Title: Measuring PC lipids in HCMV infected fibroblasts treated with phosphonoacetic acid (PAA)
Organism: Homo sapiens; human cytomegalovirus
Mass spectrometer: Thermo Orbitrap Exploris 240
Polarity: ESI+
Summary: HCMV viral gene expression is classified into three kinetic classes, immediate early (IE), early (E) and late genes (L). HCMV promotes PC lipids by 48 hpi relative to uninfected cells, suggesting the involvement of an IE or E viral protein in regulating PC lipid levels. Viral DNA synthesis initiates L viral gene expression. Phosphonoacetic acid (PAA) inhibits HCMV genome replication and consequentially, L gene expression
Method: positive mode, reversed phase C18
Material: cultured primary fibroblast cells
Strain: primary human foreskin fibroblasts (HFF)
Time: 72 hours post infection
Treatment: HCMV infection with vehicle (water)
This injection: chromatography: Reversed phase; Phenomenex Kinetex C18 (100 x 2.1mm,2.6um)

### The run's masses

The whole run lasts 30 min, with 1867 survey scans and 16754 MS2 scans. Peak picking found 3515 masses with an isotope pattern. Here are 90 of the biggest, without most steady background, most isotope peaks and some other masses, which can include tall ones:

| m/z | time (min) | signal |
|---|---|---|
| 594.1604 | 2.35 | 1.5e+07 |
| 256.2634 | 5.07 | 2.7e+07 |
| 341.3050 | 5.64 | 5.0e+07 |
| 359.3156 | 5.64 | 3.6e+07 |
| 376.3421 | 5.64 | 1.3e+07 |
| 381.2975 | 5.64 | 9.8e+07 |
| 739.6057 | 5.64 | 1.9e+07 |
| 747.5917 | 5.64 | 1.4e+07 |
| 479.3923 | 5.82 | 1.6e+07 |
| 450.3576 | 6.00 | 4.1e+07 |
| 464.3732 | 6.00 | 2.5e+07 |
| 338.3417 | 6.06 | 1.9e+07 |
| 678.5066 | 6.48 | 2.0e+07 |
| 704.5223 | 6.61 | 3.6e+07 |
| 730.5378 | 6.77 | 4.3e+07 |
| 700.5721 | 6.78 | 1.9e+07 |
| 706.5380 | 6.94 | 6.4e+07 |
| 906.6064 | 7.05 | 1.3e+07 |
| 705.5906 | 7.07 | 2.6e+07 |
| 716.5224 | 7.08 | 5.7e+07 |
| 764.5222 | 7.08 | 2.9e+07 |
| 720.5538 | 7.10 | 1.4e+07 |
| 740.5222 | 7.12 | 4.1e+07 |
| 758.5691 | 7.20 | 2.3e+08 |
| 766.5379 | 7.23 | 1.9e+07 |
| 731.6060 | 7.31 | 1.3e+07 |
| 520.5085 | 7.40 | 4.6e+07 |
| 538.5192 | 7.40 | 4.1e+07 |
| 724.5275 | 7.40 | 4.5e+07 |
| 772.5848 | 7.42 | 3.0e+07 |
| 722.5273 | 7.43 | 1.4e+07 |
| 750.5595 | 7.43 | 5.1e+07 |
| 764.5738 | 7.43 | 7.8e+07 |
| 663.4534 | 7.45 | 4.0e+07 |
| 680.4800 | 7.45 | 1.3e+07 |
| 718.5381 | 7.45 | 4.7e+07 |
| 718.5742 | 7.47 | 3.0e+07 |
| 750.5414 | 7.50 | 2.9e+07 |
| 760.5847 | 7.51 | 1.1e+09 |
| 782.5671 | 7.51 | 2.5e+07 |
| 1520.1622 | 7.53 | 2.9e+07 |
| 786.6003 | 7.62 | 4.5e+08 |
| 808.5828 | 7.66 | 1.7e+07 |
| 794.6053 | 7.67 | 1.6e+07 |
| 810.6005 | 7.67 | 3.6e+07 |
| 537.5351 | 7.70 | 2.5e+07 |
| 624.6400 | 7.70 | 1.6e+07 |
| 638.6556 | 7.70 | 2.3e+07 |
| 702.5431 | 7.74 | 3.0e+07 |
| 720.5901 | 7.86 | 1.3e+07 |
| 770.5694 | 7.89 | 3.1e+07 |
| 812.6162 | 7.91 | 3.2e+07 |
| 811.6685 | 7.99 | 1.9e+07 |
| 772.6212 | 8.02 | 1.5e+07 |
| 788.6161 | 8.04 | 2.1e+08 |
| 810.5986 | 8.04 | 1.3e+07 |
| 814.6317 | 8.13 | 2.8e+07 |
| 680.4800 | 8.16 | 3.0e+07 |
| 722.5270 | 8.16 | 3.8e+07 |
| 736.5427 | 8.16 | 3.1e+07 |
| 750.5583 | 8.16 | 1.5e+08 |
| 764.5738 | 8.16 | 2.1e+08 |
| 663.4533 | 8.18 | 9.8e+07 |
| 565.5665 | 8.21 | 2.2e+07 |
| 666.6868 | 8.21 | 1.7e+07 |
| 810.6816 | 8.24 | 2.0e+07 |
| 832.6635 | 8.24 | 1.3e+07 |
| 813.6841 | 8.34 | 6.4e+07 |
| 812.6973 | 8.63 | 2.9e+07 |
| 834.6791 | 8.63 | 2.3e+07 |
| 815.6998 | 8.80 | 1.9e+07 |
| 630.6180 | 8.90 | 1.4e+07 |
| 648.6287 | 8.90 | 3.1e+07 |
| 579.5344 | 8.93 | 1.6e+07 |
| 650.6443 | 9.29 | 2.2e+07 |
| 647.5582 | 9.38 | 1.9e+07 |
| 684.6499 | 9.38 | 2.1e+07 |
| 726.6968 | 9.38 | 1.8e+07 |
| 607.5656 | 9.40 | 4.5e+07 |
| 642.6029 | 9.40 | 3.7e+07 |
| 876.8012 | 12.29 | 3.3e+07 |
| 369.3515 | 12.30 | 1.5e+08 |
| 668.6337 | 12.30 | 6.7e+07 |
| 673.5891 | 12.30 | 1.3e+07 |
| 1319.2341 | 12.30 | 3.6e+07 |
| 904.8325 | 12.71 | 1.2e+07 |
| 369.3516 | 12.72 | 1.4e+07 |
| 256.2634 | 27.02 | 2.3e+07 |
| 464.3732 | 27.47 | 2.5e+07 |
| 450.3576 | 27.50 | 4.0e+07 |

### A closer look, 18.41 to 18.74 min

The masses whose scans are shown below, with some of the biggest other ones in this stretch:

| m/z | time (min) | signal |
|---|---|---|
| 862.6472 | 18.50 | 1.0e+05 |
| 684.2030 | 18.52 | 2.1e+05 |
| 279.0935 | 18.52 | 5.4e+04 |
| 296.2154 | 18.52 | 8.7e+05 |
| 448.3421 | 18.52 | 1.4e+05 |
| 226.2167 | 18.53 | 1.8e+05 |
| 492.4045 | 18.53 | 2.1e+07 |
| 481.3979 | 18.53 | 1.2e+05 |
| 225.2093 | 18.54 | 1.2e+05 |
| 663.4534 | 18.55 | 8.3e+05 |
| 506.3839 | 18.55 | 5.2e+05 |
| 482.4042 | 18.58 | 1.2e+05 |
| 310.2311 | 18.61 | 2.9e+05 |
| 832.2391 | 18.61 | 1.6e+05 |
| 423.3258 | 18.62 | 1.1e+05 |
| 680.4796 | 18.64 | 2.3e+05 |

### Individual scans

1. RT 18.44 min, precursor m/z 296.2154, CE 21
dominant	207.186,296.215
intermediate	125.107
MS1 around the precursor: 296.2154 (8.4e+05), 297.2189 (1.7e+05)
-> Tentative formulas, best first: C16H30N3S+ 0.81. If C16H30N3S+: fragment formulas: 207.186 C13H23N2+, 125.107 C7H13N2+.

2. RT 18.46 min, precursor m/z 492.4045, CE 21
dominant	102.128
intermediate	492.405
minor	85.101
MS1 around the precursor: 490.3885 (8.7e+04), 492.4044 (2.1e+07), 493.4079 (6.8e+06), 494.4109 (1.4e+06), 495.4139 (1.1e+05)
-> Tentatively CCCCCCNC(=O)CCC(C)C1CCC2C3C(O)CC4CC(O)CCC4(C)C3CC(O)C12C or a related isomer (C30H53NO4, [M+H]+).
Candidates for C30H53NO4 [M+H]+, with the chance of each:
  CCCCCCNC(=O)CCC(C)C1CCC2C3C(O)CC4CC(O)CCC4(C)C3CC(O)C12C 0.24
  CCCCCCNC(=O)CCC(C)C1CCC2C3C(O)C(O)C4CC(O)CCC4(C)C3CCC12C (in silico) 0.04
  something else 0.72
Annotated peaks:
  492.405 = precursor
  102.128 = C6H16N+
  85.101 = C6H13+

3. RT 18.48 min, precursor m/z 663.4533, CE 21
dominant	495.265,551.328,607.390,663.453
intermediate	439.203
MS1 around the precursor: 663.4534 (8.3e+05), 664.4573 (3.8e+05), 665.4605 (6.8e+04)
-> [M+H]+ of C42H63O4P, probably Tris(2,4-di-tert-butylphenyl)phosphate, CC(C)(C)c1ccc(OP(=O)(Oc2ccc(C(C)(C)C)cc2C(C)(C)C)Oc2ccc(C(C)(C)C)cc2C(C)(C)C)c(C(C)(C)C)c1. Class: Organic phosphoric acids and derivatives.
Candidates for C42H63O4P [M+H]+, with the chance of each:
  Tris(2,4-di-tert-butylphenyl)phosphate, CC(C)(C)c1ccc(OP(=O)(Oc2ccc(C(C)(C)C)cc2C(C)(C)C)Oc2ccc(C(C)(C)C)cc2C(C)(C)C)c(C(C)(C)C)c1 0.81
  something else 0.19
Annotated peaks:
  663.453 = precursor
  607.390 = C38H56O4P+ (C4H8 lost)
  551.328 = C34H48O4P+
  495.265 = C30H40O4P+
  439.203 = C26H32O4P+

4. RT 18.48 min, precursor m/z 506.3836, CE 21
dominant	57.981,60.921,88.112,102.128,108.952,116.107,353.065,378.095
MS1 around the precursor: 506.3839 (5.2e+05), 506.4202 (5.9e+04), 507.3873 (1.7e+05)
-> Ion formula probably C30H52NO5+. Much of the strong signal is not assigned to this ion.

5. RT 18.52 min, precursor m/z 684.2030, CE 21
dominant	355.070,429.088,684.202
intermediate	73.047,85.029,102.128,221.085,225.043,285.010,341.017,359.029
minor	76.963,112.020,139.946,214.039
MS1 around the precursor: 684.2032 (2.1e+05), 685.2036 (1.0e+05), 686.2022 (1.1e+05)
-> Reads as siloxane background ion.

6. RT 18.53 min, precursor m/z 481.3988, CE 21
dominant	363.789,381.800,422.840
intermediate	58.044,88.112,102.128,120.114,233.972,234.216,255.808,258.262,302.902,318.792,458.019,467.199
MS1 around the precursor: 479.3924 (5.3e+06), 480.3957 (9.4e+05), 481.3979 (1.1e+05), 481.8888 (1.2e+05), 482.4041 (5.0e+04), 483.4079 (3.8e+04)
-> Ion formula probably C28H53N2O4+. This ion alone may not settle the call. Much of the strong signal is not assigned to this ion. The spectrum may be mixed.

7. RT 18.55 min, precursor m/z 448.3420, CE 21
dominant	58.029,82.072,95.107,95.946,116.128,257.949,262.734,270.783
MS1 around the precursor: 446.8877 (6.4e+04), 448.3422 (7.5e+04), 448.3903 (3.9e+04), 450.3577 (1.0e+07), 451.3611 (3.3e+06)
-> Ion formula probably C27H46NO4+. Much of the strong signal is not assigned to this ion.

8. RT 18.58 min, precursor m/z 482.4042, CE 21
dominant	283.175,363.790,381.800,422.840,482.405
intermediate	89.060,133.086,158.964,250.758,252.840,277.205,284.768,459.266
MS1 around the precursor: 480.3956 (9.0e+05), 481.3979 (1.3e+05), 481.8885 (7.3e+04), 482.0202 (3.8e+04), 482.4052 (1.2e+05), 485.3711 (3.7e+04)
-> Ion formula probably C25H56NO7+. This spectrum alone may not be enough to confirm it. Much of the strong signal is not assigned to this ion.

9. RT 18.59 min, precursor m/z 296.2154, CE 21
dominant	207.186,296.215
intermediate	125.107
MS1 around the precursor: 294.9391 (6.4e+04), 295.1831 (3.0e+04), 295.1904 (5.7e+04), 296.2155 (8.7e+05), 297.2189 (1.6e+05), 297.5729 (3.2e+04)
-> Tentative formulas, best first: C16H30N3S+ 0.85. If C16H30N3S+: fragment formulas: 207.186 C13H23N2+, 125.107 C7H13N2+.

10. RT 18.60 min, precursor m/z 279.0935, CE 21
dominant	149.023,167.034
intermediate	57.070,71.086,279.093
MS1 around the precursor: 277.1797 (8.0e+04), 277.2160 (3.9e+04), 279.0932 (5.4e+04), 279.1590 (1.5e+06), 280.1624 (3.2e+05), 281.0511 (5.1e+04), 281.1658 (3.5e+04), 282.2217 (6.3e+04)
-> Unassigned. The spectrum may be mixed.

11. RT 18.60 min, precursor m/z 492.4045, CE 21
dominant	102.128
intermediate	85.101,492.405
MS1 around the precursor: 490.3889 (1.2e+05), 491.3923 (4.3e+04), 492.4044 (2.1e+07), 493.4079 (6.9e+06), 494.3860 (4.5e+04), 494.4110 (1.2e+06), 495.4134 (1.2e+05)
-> Tentatively CCCCCCNC(=O)CCC(C)C1CCC2C3C(O)CC4CC(O)CCC4(C)C3CC(O)C12C (C30H53NO4, [M+H]+).
Candidates for C30H53NO4 [M+H]+, with the chance of each:
  CCCCCCNC(=O)CCC(C)C1CCC2C3C(O)CC4CC(O)CCC4(C)C3CC(O)C12C 0.51
  CCCCCCNC(=O)CCC(C)C1CCC2C3C(O)C(O)C4CC(O)CCC4(C)C3CCC12C (in silico) 0.04
  something else 0.45
Annotated peaks:
  492.405 = precursor
  102.128 = C6H16N+
  85.101 = C6H13+

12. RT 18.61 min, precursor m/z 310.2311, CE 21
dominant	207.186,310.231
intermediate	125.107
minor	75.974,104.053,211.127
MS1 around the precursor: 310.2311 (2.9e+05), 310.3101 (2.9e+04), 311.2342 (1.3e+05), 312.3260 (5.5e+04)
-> Unknown.

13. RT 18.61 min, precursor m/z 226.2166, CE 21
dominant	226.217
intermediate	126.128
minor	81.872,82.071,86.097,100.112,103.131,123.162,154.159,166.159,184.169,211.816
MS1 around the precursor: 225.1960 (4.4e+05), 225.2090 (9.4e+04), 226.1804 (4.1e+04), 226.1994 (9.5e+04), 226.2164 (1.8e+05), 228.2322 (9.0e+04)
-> Ion formula probably C14H28NO+.
Annotated peaks:
  226.217 = precursor
  184.169 = C11H22NO+ (C3H6 lost)
  166.159 = C11H20N+ (C3H8O lost)
  154.159 = C10H20N+ (C4H8O lost)
  126.128 = C8H16N+
  100.112 = C6H14N+
  86.097 = C5H12N+

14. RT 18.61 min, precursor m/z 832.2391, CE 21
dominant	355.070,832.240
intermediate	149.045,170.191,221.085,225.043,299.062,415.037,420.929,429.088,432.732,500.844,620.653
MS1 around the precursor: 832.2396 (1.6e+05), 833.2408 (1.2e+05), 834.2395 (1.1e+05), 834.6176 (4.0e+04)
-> Reads as siloxane background ion.

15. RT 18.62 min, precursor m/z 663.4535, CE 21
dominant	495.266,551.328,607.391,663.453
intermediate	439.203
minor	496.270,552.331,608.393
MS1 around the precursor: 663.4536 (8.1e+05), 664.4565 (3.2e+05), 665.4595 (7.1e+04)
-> [M+H]+ of C42H63O4P, probably Tris(2,4-di-tert-butylphenyl)phosphate, CC(C)(C)c1ccc(OP(=O)(Oc2ccc(C(C)(C)C)cc2C(C)(C)C)Oc2ccc(C(C)(C)C)cc2C(C)(C)C)c(C(C)(C)C)c1.
Candidates for C42H63O4P [M+H]+, with the chance of each:
  Tris(2,4-di-tert-butylphenyl)phosphate, CC(C)(C)c1ccc(OP(=O)(Oc2ccc(C(C)(C)C)cc2C(C)(C)C)Oc2ccc(C(C)(C)C)cc2C(C)(C)C)c(C(C)(C)C)c1 0.81
  something else 0.19
Annotated peaks:
  663.453 = precursor
  607.391 = C38H56O4P+ (C4H8 lost)
  551.328 = C34H48O4P+
  495.266 = C30H40O4P+
  439.203 = C26H32O4P+

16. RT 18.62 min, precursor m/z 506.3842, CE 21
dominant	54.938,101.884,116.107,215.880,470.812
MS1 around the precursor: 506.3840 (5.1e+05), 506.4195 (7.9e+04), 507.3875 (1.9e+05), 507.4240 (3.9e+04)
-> Ion formula probably C30H52NO5+. Much of the strong signal is not assigned to this ion.

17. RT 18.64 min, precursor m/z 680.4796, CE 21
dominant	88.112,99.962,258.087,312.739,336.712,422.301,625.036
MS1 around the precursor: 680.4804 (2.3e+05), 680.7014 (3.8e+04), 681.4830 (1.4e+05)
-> The ion is C42H67NO4P+. This ion alone may not settle the call.

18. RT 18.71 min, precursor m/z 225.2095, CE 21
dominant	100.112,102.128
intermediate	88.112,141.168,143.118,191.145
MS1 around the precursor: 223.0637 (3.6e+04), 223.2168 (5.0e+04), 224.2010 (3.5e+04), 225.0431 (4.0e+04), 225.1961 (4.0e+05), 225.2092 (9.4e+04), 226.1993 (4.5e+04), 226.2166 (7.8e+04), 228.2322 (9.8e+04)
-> No annotation. The spectrum may be mixed.

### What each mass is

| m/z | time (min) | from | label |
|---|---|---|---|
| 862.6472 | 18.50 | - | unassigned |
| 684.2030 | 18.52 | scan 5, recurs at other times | probably a siloxane background ion (perhaps background, or a peak's tail) |
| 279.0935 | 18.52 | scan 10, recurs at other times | unassigned (perhaps background, or a peak's tail) |
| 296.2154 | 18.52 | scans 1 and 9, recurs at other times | unassigned (perhaps background, or a peak's tail) |
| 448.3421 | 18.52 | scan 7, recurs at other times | tentatively C27H46NO4+ (the spectrum may be mixed) (perhaps background, or a peak's tail) |
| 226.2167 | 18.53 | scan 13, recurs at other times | tentatively C14H28NO+ (perhaps background, or a peak's tail) |
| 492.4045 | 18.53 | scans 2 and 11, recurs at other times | tentatively CCCCCCNC(=O)CCC(C)C1CCC2C3C(O)CC4CC(O)CCC4(C)C3CC(O)C12C or an isomer, C30H53NO4 [M+H]+ (perhaps background, or a peak's tail) |
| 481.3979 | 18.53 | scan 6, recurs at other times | tentatively C28H53N2O4+ (the spectrum may be mixed) (perhaps background, or a peak's tail) |
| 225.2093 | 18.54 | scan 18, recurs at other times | unassigned (perhaps background, or a peak's tail) |
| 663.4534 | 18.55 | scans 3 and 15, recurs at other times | likely Tris(2,4-di-tert-butylphenyl)phosphate, C42H63O4P [M+H]+, usually a lab contaminant (perhaps background, or a peak's tail) |
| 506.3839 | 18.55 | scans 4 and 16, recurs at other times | tentatively C30H52NO5+ (the spectrum may be mixed) (perhaps background, or a peak's tail) |
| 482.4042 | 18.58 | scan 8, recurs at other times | tentatively C25H56NO7+ (the spectrum may be mixed) (perhaps background, or a peak's tail) |
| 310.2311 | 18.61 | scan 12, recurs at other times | unassigned (perhaps background, or a peak's tail) |
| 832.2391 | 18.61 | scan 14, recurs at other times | probably a siloxane background ion (perhaps background, or a peak's tail) |
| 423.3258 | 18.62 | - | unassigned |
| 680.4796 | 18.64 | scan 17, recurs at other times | probably C42H67NO4P+ (perhaps background, or a peak's tail) |